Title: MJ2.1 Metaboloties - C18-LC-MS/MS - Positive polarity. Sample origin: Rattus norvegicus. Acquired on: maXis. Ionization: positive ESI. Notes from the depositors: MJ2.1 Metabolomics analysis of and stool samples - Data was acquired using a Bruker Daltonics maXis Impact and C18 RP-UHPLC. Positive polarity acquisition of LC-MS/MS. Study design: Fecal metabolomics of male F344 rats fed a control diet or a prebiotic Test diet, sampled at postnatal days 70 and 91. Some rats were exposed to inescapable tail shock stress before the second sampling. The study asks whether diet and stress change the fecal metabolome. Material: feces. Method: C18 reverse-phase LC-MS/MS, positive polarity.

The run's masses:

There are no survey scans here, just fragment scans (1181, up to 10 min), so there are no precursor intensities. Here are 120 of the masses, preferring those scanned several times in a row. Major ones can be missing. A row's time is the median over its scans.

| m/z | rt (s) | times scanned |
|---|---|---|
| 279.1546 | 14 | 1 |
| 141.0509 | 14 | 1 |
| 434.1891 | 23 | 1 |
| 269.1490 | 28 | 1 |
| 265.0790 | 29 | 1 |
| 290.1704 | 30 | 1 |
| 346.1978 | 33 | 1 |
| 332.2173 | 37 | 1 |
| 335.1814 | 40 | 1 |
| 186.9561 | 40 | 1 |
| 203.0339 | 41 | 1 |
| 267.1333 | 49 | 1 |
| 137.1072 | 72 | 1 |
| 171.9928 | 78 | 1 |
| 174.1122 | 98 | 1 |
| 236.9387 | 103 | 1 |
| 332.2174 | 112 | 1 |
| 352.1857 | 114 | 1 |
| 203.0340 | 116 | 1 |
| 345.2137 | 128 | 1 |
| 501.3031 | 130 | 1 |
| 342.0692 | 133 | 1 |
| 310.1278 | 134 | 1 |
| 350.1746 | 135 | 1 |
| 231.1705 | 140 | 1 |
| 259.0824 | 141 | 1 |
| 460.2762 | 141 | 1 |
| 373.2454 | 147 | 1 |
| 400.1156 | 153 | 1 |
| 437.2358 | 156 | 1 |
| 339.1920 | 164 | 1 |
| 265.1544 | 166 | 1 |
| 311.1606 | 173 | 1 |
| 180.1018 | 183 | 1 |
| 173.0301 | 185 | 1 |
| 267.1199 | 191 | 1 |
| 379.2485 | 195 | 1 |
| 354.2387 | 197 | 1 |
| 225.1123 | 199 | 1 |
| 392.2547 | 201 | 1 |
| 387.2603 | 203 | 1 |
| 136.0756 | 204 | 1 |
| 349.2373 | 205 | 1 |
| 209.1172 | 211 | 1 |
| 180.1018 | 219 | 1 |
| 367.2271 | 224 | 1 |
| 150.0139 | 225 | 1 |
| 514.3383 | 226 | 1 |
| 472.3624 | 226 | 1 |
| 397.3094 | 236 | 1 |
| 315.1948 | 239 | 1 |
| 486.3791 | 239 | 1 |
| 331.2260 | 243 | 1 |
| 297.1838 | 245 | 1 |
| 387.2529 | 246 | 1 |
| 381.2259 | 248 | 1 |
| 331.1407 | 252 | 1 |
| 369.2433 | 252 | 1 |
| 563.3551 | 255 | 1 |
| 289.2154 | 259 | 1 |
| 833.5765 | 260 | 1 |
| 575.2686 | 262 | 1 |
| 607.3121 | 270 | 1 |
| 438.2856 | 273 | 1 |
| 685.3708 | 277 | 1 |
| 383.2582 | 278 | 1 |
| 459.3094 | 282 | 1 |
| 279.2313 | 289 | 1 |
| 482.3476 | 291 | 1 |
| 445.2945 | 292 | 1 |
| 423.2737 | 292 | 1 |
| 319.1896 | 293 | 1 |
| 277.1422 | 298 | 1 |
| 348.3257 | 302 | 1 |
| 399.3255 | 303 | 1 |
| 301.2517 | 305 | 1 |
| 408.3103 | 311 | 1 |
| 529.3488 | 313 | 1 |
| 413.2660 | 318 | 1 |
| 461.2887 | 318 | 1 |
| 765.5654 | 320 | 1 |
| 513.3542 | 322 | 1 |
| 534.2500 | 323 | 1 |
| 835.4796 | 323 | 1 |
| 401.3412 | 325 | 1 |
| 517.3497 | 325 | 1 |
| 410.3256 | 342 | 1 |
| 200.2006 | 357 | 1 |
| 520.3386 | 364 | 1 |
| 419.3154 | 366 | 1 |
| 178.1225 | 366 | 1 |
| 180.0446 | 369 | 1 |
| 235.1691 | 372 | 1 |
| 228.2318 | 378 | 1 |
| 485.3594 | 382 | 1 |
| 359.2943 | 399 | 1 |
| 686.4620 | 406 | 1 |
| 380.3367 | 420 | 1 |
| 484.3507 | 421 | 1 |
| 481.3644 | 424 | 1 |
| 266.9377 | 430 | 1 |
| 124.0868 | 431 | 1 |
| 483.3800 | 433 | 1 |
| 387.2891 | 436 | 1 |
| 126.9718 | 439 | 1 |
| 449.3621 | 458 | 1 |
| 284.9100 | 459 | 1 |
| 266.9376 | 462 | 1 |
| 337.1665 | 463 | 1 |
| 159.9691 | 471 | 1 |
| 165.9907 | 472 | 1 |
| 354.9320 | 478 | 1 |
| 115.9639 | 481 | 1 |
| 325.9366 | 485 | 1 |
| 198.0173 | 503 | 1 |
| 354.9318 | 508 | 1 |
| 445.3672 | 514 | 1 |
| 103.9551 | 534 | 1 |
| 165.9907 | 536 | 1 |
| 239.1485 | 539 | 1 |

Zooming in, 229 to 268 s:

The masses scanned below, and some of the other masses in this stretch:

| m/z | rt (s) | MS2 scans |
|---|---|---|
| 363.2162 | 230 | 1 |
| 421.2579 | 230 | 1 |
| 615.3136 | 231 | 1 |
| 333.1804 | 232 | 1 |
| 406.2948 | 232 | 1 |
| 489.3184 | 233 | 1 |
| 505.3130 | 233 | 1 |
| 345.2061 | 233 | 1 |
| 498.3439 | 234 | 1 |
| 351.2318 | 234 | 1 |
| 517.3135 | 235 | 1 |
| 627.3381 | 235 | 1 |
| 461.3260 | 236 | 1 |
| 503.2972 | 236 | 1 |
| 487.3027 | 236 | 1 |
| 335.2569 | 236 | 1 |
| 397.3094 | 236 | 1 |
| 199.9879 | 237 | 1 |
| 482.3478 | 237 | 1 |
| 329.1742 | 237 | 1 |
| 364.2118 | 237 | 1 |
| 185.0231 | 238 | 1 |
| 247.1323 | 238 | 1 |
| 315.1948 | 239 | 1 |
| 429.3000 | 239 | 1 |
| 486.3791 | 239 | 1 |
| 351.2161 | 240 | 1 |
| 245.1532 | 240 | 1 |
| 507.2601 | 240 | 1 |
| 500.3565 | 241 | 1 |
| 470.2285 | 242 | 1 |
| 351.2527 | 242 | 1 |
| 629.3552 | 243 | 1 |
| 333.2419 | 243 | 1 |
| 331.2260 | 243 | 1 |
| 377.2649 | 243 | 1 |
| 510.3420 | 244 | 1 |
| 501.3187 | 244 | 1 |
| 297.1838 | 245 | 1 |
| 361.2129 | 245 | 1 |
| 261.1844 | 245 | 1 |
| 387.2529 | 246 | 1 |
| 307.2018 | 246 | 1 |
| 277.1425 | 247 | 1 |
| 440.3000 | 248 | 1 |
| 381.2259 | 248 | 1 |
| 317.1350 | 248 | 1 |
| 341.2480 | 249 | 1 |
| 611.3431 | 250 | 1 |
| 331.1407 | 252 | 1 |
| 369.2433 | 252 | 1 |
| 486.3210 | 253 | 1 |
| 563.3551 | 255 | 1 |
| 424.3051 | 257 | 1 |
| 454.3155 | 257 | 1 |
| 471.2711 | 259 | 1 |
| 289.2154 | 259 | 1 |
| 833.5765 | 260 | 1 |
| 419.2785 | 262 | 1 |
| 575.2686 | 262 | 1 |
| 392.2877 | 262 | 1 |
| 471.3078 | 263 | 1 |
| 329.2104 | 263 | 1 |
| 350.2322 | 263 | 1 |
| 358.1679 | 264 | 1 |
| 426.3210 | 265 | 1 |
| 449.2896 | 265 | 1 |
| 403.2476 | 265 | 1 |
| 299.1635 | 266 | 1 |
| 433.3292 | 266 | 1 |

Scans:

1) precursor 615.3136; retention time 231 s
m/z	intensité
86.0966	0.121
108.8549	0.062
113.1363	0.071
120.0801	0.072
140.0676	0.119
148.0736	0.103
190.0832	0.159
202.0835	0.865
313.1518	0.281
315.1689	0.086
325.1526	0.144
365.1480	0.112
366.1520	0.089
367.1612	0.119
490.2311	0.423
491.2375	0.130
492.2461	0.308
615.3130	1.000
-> [M+Na]+ of C33H44N4O6; best candidate, uncertain: Urobilinogen, CCC1=C(C)C(Cc2[nH]c(Cc3[nH]c(CC4NC(=O)C(C)=C4CC)c(C)c3CCC(=O)O)c(CCC(=O)O)c2C)NC1=O. Class: Tetrapyrroles and derivatives.
Possible structures for C33H44N4O6 [M+Na]+ (probability):
Urobilinogen, CCC1=C(C)C(Cc2[nH]c(Cc3[nH]c(CC4NC(=O)C(C)=C4CC)c(C)c3CCC(=O)O)c(CCC(=O)O)c2C)NC1=O, p=0.66
CCC1=C(C)C(Cc2[nH]c(Cc3[nH]c(CC4NC(=O)C(CC)=C4C)c(C)c3CCC(=O)O)c(CCC(=O)O)c2C)NC1=O, p=0.08
none of these, p=0.26
Annotated peaks:
86.0966: C5H12N+
120.0801: C8H10N+
140.0676: C5H11NNaO2+
148.0736: C7H11NNaO+
202.0835: C10H13NNaO2+
315.1689: C16H24N2NaO3+
325.1526: C17H22N2NaO3+
365.1480: C19H22N2NaO4+
367.1612: C16H23N4O6+
490.2311: C26H33N3NaO5+ (loss of C7H11NO)
492.2461: C26H35N3NaO5+ (loss of C7H9NO)
615.3130: C33H44N4NaO6+ precursor

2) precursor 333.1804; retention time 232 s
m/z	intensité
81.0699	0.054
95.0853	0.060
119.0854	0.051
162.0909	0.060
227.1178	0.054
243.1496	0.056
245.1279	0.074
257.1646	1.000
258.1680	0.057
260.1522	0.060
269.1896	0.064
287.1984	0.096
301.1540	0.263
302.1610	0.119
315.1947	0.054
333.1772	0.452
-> Ion C18H25N2O4+, likely [M+H]+ of C18H24N2O4; structure open.
Annotated peaks:
81.0699: C6H9+
95.0853: C7H11+
119.0854: C9H11+
162.0909: C10H12NO+ (loss of C8H13NO3)
227.1178: C14H15N2O+ (loss of C4H10O3)
243.1496: C15H19N2O+ (loss of C3H6O3)
245.1279: C14H17N2O2+ (loss of C4H8O2)
257.1646: C16H21N2O+ (loss of C2H4O3)
301.1540: C17H21N2O3+ (loss of CH4O)
333.1772: C18H25N2O4+ precursor

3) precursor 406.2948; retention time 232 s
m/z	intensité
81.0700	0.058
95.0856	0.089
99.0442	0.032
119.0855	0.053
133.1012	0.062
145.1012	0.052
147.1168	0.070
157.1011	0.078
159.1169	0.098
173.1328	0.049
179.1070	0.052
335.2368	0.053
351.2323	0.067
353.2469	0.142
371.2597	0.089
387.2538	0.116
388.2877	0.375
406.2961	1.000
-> Best ion formula, uncertain: C24H40NO4+.
Annotated peaks:
81.0700: C6H9+
95.0856: C7H11+
99.0442: C5H7O2+
119.0855: C9H11+
133.1012: C10H13+
145.1012: C11H13+
147.1168: C11H15+
157.1011: C12H13+
159.1169: C12H15+
173.1328: C13H17+
179.1070: C11H15O2+
335.2368: C24H31O+
353.2469: C24H33O2+ (loss of 2 H2O + NH3)
406.2961: C24H40NO4+ precursor

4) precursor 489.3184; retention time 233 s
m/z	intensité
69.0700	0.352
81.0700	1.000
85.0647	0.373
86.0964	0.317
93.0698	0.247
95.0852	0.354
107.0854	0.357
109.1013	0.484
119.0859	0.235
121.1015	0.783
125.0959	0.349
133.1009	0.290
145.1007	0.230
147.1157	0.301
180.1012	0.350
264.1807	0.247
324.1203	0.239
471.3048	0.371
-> By mass alone: 145.1007 C11H13+, 133.1009 C10H13+, 125.0959 C8H13O+, 121.1015 C9H13+, 119.0859 C9H11+, 109.1013 C8H13+, 107.0854 C8H11+, 95.0852 C7H11+, 93.0698 C7H9+, 86.0964 C5H12N+, 85.0647 C5H9O+, 81.0700 C6H9+, 69.0700 C5H9+. Tentative formulas, best first: C24H45N2O8+ 0.21.

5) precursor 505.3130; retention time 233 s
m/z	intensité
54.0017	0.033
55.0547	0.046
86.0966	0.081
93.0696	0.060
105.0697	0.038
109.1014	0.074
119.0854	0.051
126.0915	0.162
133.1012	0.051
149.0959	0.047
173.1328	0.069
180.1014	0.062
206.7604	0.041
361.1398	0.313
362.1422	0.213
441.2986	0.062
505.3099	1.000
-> Precursor loses CH2O2 + H2O to 441.2986. By mass alone: 173.1328 C13H17+, 149.0959 C10H13O+, 133.1012 C10H13+, 126.0915 C7H12NO+, 119.0854 C9H11+, 109.1014 C8H13+, 105.0697 C8H9+, 93.0696 C7H9+, 86.0966 C5H12N+, 55.0547 C4H7+.

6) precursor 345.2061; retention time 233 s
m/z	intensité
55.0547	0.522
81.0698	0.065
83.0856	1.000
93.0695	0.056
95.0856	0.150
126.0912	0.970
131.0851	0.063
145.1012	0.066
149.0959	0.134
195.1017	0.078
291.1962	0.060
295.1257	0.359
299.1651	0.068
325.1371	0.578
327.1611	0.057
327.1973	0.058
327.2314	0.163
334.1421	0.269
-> Ion formula C21H29O4+; adduct and structure open. This ion alone may not settle the call. Some main peaks are unassigned, so the spectrum may be mixed.

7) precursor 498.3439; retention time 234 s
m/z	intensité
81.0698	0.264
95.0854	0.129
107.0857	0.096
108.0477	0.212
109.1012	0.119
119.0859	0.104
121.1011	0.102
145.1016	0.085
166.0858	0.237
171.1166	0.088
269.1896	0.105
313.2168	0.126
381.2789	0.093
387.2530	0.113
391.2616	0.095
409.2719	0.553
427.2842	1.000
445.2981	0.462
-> Best ion formula, uncertain: C27H48NO7+.
Annotated peaks:
81.0698: C6H9+
95.0854: C7H11+
107.0857: C8H11+
109.1012: C8H13+
119.0859: C9H11+
121.1011: C9H13+
145.1016: C11H13+
166.0858: C9H12NO2+
171.1166: C13H15+
269.1896: C19H25O+
381.2789: C26H37O2+
387.2530: C24H35O4+
427.2842: C27H39O4+

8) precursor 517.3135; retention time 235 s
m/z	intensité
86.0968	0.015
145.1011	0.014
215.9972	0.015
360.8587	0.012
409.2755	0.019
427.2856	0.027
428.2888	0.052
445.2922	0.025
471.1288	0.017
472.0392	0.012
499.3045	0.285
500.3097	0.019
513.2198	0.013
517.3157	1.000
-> Best ion formula, uncertain: C28H46NaO7+.
Possible structures for C28H46O7 [M+Na]+ (probability):
Makisteron-A, CC(CC(O)C(C)(O)C1CCC2(O)C3=CC(=O)C4CC(O)C(O)CC4(C)C3CCC12C)C(C)(C)O, p=0.09
makisterone B, CC(CO)C(C)CC(O)C(C)(O)C1CCC2(O)C3=CC(=O)C4CC(O)C(O)CC4(C)C3CCC12C, p=0.05
Panuosterone, CC(C)C(C)(O)CC(O)C(C)(O)C1CCC2(O)C3=CC(=O)C4CC(O)C(O)CC4(C)C3CCC12C, p=0.03
none of these, p=0.83
Annotated peaks:
145.1011: C11H13+
427.2856: C27H39O4+
428.2888: C25H41NaO4+•
445.2922: C25H42NaO5+ (loss of C3H4O2)
499.3045: C28H44NaO6+ (loss of H2O)
517.3157: C28H46NaO7+ precursor

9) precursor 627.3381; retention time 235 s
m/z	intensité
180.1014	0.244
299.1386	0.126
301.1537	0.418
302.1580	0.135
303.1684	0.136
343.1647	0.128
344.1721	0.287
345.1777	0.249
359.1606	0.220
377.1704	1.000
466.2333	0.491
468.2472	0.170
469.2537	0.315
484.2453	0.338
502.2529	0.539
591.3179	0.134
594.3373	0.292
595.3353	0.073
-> Ion C33H47N4O8+, likely [M+H]+ of C33H46N4O8; structure open.
Annotated peaks:
180.1014: C10H14NO2+
299.1386: C17H19N2O3+
301.1537: C17H21N2O3+
343.1647: C19H23N2O4+
344.1721: C19H24N2O4+•
345.1777: C14H25N4O6+
359.1606: C19H23N2O5+
377.1704: C19H25N2O6+
466.2333: C26H32N3O5+ (loss of C7H15NO3)
468.2472: C23H36N2O8+•
469.2537: C23H37N2O8+ (loss of C10H10N2)
484.2453: C26H34N3O6+ (loss of C7H13NO2)
502.2529: C26H36N3O7+ (loss of C7H11NO)
591.3179: C33H43N4O6+ (loss of 2 H2O)

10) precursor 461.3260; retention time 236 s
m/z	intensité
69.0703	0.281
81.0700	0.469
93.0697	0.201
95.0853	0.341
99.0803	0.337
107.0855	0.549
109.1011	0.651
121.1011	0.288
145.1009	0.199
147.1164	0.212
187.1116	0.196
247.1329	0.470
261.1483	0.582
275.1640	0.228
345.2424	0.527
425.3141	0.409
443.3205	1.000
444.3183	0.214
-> Ion formula C28H45O5+; adduct and structure open.
Annotated peaks:
69.0703: C5H9+
81.0700: C6H9+
93.0697: C7H9+
95.0853: C7H11+
99.0803: C6H11O+
107.0855: C8H11+
109.1011: C8H13+
121.1011: C9H13+
145.1009: C11H13+
147.1164: C11H15+
187.1116: C13H15O+
247.1329: C15H19O3+
261.1483: C16H21O3+
275.1640: C17H23O3+ (loss of C11H22O2)
345.2424: C22H33O3+ (loss of C6H12O2)

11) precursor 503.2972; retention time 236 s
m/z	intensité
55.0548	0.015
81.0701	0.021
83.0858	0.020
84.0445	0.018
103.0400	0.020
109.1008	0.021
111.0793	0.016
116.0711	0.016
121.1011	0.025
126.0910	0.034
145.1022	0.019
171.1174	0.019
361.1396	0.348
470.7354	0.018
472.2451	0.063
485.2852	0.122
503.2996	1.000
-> Best ion formula, uncertain: C27H44NaO7+. This ion alone may not settle the call.

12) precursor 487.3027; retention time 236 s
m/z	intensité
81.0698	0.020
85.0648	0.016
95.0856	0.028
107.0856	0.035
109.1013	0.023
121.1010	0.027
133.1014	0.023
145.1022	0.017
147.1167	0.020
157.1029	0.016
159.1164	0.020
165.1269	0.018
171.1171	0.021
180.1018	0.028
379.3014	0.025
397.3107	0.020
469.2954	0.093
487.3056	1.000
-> By mass alone: 171.1171 C13H15+, 159.1164 C12H15+, 147.1167 C11H15+, 133.1014 C10H13+, 121.1010 C9H13+, 109.1013 C8H13+, 107.0856 C8H11+, 95.0856 C7H11+, 85.0648 C5H9O+, 81.0698 C6H9+.

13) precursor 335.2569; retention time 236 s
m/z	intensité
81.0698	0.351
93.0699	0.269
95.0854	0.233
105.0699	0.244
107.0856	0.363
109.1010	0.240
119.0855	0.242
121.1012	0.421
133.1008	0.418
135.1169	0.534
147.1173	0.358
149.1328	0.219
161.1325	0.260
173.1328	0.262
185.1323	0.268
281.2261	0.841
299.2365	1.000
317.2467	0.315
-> [M+H]+ of C21H34O3; a weak lead is 11-Keto-pregnanediol, CC(O)C1CCC2C3CCC4CC(O)CCC4(C)C3C(=O)CC12C or something close to it. Class: Steroids and steroid derivatives.
Annotated peaks:
81.0698: C6H9+
93.0699: C7H9+
95.0854: C7H11+
105.0699: C8H9+
107.0856: C8H11+
109.1010: C8H13+
119.0855: C9H11+
121.1012: C9H13+
133.1008: C10H13+
135.1169: C10H15+
147.1173: C11H15+ (loss of C10H20O3)
149.1328: C11H17+ (loss of C10H18O3)
161.1325: C12H17+ (loss of C9H18O3)
173.1328: C13H17+ (loss of C8H18O3)
281.2261: C21H29+ (loss of 3 H2O)
299.2365: C21H31O+ (loss of 2 H2O)
317.2467: C21H33O2+ (loss of H2O)

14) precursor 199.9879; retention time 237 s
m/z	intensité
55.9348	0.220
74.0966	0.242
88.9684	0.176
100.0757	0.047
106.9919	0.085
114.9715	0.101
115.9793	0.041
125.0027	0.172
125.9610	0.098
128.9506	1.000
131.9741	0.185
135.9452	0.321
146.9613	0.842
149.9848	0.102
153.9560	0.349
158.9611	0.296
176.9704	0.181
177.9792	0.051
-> Likely inorganic or metal-containing ion.

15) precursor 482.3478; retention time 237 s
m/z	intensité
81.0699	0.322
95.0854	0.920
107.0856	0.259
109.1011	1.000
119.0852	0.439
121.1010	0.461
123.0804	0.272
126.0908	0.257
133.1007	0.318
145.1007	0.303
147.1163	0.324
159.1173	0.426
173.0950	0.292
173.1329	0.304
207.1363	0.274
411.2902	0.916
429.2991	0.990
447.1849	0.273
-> Best ion formula, uncertain: C27H48NO6+. This spectrum alone may not be enough to confirm it.
Annotated peaks:
81.0699: C6H9+
95.0854: C7H11+
107.0856: C8H11+
109.1011: C8H13+
119.0852: C9H11+
121.1010: C9H13+
123.0804: C8H11O+
133.1007: C10H13+
145.1007: C11H13+
147.1163: C11H15+
159.1173: C12H15+
173.1329: C13H17+
411.2902: C27H39O3+
429.2991: C27H41O4+ (loss of 2 H2O + NH3)

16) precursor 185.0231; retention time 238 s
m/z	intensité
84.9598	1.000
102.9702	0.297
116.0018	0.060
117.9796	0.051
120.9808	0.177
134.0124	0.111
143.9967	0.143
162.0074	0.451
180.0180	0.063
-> Likely calcium adduct ion: CaC5H9N2O3+.

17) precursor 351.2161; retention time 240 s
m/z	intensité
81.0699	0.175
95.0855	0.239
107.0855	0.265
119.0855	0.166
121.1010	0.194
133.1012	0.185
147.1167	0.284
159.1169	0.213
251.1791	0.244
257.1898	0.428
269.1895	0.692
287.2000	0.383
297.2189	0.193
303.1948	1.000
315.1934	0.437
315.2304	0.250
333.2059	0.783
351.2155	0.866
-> Ion formula C20H31O5+; adduct and structure open. Class: Prenol lipids.
Annotated peaks:
81.0699: C6H9+
95.0855: C7H11+
107.0855: C8H11+
119.0855: C9H11+
121.1010: C9H13+
133.1012: C10H13+
147.1167: C11H15+
159.1169: C12H15+ (loss of C8H16O5)
251.1791: C19H23+
257.1898: C18H25O+ (loss of C2H6O4)
269.1895: C19H25O+
287.2000: C19H27O2+ (loss of CH2O2 + H2O)
303.1948: C19H27O3+ (loss of CH4O2)
333.2059: C20H29O4+ (loss of H2O)
351.2155: C20H31O5+ precursor

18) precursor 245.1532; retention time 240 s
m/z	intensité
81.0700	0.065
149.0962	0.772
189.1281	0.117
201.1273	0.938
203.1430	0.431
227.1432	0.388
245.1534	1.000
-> Ion formula C16H21O2+; adduct and structure open. Class: Benzopyrans.
Annotated peaks:
81.0700: C6H9+ (loss of C10H12O2)
149.0962: C10H13O+ (loss of C6H8O)
189.1281: C13H17O+ (loss of C3H4O)
201.1273: C14H17O+ (loss of C2H4O)
203.1430: C14H19O+ (loss of C2H2O)
227.1432: C16H19O+ (loss of H2O)
245.1534: C16H21O2+ precursor

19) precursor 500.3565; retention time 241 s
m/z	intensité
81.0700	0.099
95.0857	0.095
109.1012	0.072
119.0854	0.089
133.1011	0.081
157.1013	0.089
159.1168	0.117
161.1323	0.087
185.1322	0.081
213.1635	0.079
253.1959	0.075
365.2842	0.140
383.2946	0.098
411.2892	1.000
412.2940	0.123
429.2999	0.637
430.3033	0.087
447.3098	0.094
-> Ion C27H50NO7+, likely [M+NH4]+ of C27H46O7; structure open. Class: Steroids and steroid derivatives.
Annotated peaks:
81.0700: C6H9+
95.0857: C7H11+
109.1012: C8H13+
119.0854: C9H11+
133.1011: C10H13+
157.1013: C12H13+
159.1168: C12H15+
161.1323: C12H17+
185.1322: C14H17+
213.1635: C16H21+
253.1959: C19H25+
365.2842: C26H37O+
383.2946: C26H39O2+
411.2892: C27H39O3+
429.2999: C27H41O4+
447.3098: C27H43O5+ (loss of 2 H2O + NH3)

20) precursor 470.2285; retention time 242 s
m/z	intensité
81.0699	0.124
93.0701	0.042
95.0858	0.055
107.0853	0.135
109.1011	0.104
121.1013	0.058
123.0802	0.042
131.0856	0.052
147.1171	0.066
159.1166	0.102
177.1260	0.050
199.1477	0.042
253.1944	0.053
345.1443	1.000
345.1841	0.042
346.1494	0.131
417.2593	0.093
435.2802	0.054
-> By mass alone: 159.1166 C12H15+, 147.1171 C11H15+, 131.0856 C10H11+, 121.1013 C9H13+, 109.1011 C8H13+, 107.0853 C8H11+, 95.0858 C7H11+, 81.0699 C6H9+. Tentative formulas, best first: C25H32N3O6+ 0.39.

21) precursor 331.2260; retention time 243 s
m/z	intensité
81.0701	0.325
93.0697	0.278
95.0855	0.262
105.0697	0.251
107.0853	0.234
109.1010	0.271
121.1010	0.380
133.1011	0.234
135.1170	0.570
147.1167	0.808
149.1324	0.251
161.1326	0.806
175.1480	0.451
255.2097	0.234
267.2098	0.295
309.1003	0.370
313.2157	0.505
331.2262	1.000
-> Ion formula C21H31O3+; adduct and structure open. Class: Steroids and steroid derivatives.
Annotated peaks:
81.0701: C6H9+
93.0697: C7H9+
95.0855: C7H11+
105.0697: C8H9+
107.0853: C8H11+
109.1010: C8H13+
121.1010: C9H13+
133.1011: C10H13+ (loss of C11H18O3)
135.1170: C10H15+ (loss of C11H16O3)
147.1167: C11H15+ (loss of C10H16O3)
149.1324: C11H17+ (loss of C10H14O3)
161.1326: C12H17+ (loss of C9H14O3)
175.1480: C13H19+ (loss of C8H12O3)
255.2097: C19H27+ (loss of C2H4O3)
267.2098: C20H27+ (loss of CH2O2 + H2O)
313.2157: C21H29O2+ (loss of H2O)
331.2262: C21H31O3+ precursor

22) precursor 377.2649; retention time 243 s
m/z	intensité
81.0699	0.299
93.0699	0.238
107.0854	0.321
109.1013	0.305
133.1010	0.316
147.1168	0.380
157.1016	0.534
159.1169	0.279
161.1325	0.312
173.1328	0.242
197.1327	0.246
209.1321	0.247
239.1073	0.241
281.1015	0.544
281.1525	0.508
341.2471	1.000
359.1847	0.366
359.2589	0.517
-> By mass alone: 173.1328 C13H17+, 161.1325 C12H17+, 159.1169 C12H15+, 157.1016 C12H13+, 147.1168 C11H15+, 133.1010 C10H13+, 109.1013 C8H13+, 107.0854 C8H11+, 93.0699 C7H9+, 81.0699 C6H9+.

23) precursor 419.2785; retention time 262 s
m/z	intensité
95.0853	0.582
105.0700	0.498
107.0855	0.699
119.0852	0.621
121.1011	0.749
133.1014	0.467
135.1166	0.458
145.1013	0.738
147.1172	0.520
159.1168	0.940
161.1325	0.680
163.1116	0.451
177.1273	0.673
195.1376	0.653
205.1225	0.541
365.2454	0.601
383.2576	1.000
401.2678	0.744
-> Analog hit: Muricholic acid | CC(CCC(=O)O)C1CCC2C3C(O)C(O)C4CC(O)CCC4(C)C3CCC12C | [M+H-2H2O]+ | delta +46.0055 | +CH2O2. 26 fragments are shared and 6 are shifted. That gives C25H39O5+. The scaffold is a hypothesis.
Annotated peaks:
95.0853: C7H11+
105.0700: C8H9+
107.0855: C8H11+
119.0852: C9H11+
121.1011: C9H13+
133.1014: C10H13+
135.1166: C10H15+
145.1013: C11H13+
147.1172: C11H15+
159.1168: C12H15+
161.1325: C12H17+
163.1116: C11H15O+
177.1273: C12H17O+
195.1376: C12H19O2+
205.1225: C13H17O2+
383.2576: C25H35O3+ (loss of 2 H2O)
401.2678: C25H37O4+ (loss of H2O)

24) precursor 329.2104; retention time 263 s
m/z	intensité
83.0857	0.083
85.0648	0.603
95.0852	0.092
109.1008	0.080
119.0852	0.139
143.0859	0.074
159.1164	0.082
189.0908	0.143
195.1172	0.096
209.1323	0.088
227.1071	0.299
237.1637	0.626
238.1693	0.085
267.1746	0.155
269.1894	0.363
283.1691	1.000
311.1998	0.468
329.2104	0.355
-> Ion formula C21H29O3+; adduct and structure open.
Annotated peaks:
83.0857: C6H11+
85.0648: C5H9O+
95.0852: C7H11+
109.1008: C8H13+
119.0852: C9H11+
143.0859: C11H11+ (loss of C10H18O3)
159.1164: C12H15+ (loss of C9H14O3)
189.0908: C12H13O2+ (loss of C9H16O)
195.1172: C15H15+ (loss of C6H14O3)
209.1323: C16H17+ (loss of C5H12O3)
227.1071: C15H15O2+ (loss of C6H14O)
237.1637: C18H21+ (loss of C3H8O3)
267.1746: C19H23O+ (loss of C2H6O2)
269.1894: C19H25O+ (loss of C2H4O2)
283.1691: C19H23O2+ (loss of C2H6O)
311.1998: C21H27O2+ (loss of H2O)
329.2104: C21H29O3+ precursor

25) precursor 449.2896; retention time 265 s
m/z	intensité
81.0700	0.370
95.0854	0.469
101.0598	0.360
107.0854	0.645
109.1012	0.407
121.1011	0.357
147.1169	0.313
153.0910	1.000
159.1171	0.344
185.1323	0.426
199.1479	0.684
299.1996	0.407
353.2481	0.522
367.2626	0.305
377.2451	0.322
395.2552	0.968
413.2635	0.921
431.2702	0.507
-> Ion formula C26H41O6+; adduct and structure open.
Annotated peaks:
81.0700: C6H9+
95.0854: C7H11+
101.0598: C5H9O2+
107.0854: C8H11+
109.1012: C8H13+
121.1011: C9H13+
147.1169: C11H15+
153.0910: C9H13O2+
159.1171: C12H15+
185.1323: C14H17+
199.1479: C15H19+
299.1996: C20H27O2+ (loss of C6H14O4)
353.2481: C24H33O2+
367.2626: C25H35O2+

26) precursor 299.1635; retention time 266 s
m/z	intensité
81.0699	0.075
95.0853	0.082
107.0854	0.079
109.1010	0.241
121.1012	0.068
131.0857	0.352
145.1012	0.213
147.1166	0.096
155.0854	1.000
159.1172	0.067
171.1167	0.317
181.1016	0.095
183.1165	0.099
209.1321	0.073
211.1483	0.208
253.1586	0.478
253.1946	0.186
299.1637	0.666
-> Ion formula C19H23O3+; adduct and structure open.
Annotated peaks:
81.0699: C6H9+
95.0853: C7H11+
107.0854: C8H11+ (loss of C11H12O3)
109.1010: C8H13+ (loss of C11H10O3)
121.1012: C9H13+ (loss of C10H10O3)
131.0857: C10H11+ (loss of C9H12O3)
145.1012: C11H13+ (loss of C8H10O3)
147.1166: C11H15+ (loss of C8H8O3)
155.0854: C12H11+ (loss of C7H12O3)
159.1172: C12H15+ (loss of C7H8O3)
171.1167: C13H15+ (loss of C6H8O3)
181.1016: C14H13+ (loss of C5H10O3)
183.1165: C14H15+ (loss of C5H8O3)
209.1321: C16H17+ (loss of C3H6O3)
211.1483: C16H19+ (loss of C3H4O3)
253.1586: C18H21O+ (loss of CH2O2)
299.1637: C19H23O3+ precursor

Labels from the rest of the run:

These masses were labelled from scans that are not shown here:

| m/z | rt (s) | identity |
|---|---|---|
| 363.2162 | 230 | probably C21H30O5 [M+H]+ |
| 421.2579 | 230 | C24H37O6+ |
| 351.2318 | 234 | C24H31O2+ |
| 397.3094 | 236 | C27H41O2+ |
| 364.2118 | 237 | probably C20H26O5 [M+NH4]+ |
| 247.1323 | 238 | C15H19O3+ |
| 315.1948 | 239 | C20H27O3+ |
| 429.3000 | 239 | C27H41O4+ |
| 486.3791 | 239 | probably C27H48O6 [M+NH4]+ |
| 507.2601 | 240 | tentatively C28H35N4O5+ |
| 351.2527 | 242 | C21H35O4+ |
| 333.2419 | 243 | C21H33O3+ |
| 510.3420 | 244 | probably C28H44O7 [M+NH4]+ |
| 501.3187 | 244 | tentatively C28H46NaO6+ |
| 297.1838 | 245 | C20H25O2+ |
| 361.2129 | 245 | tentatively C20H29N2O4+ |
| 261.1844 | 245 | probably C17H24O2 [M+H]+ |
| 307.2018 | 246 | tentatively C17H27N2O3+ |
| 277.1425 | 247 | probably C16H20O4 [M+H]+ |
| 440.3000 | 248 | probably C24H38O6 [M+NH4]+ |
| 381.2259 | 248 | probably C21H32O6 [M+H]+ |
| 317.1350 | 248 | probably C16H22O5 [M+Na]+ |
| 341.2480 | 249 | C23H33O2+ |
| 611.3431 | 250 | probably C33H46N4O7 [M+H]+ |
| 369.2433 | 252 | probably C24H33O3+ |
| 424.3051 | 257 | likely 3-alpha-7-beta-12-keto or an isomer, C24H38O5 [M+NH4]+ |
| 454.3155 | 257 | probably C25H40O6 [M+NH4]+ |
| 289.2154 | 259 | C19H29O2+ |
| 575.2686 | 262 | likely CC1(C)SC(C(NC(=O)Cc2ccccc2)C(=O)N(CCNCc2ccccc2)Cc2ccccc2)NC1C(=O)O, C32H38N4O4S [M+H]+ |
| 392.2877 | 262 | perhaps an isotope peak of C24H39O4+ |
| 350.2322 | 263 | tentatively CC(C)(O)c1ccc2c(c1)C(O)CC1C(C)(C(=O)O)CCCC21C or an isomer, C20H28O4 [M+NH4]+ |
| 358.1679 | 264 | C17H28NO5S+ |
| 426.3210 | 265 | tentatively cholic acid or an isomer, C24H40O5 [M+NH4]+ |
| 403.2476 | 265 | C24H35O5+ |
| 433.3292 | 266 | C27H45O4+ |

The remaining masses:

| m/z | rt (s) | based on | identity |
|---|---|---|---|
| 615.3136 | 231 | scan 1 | tentatively Urobilinogen, C33H44N4O6 [M+Na]+ |
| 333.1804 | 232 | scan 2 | probably C18H24N2O4 [M+H]+ |
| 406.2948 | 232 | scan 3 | tentatively C24H40NO4+ |
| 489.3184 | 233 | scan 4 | not assigned |
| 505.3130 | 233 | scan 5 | not assigned |
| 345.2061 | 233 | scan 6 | probably C21H29O4+ (the spectrum may be mixed) |
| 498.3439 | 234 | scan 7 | tentatively C27H48NO7+ |
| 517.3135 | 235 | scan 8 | tentatively C28H46NaO7+ |
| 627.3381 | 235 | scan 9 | probably C33H46N4O8 [M+H]+ |
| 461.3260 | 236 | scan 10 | C28H45O5+ |
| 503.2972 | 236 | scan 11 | tentatively C27H44NaO7+ |
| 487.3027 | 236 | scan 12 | not assigned |
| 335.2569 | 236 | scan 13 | tentatively 11-Keto-pregnanediol or an isomer, C21H34O3 [M+H]+ |
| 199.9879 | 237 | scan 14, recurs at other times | probably an inorganic or metal-containing ion (perhaps background, or a peak's tail) |
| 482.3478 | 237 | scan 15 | tentatively C27H48NO6+ |
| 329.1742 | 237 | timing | probably [M+H-H2O]+ of the molecule that gives 364.2118 (C20H26O5) |
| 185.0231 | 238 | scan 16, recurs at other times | probably a calcium adduct ion (perhaps background, or a peak's tail) |
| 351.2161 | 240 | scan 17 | C20H31O5+ |
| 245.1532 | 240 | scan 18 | C16H21O2+ |
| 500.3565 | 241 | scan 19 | probably C27H46O7 [M+NH4]+ |
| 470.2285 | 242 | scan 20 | not assigned |
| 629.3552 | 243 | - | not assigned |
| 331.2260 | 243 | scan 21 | C21H31O3+ |
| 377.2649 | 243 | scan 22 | not assigned |
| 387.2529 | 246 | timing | probably [M+H-2H2O]+ of the molecule that gives 440.3000 (C24H38O6) |
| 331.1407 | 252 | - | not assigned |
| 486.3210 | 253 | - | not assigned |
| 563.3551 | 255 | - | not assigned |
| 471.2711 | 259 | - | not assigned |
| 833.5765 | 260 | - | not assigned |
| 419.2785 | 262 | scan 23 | C25H39O5+ |
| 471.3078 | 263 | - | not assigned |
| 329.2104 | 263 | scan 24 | C21H29O3+ |
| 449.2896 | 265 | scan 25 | C26H41O6+ |
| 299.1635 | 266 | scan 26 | C19H23O3+ |

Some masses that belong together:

- At 237 s, 2 masses probably come from one molecule, C20H26O5: 364.2118 [M+NH4]+ and 329.1742 [M+H-H2O]+.
- At 248 s, 2 masses probably come from one molecule, C24H38O6: 440.3000 [M+NH4]+ and 387.2529 [M+H-2H2O]+.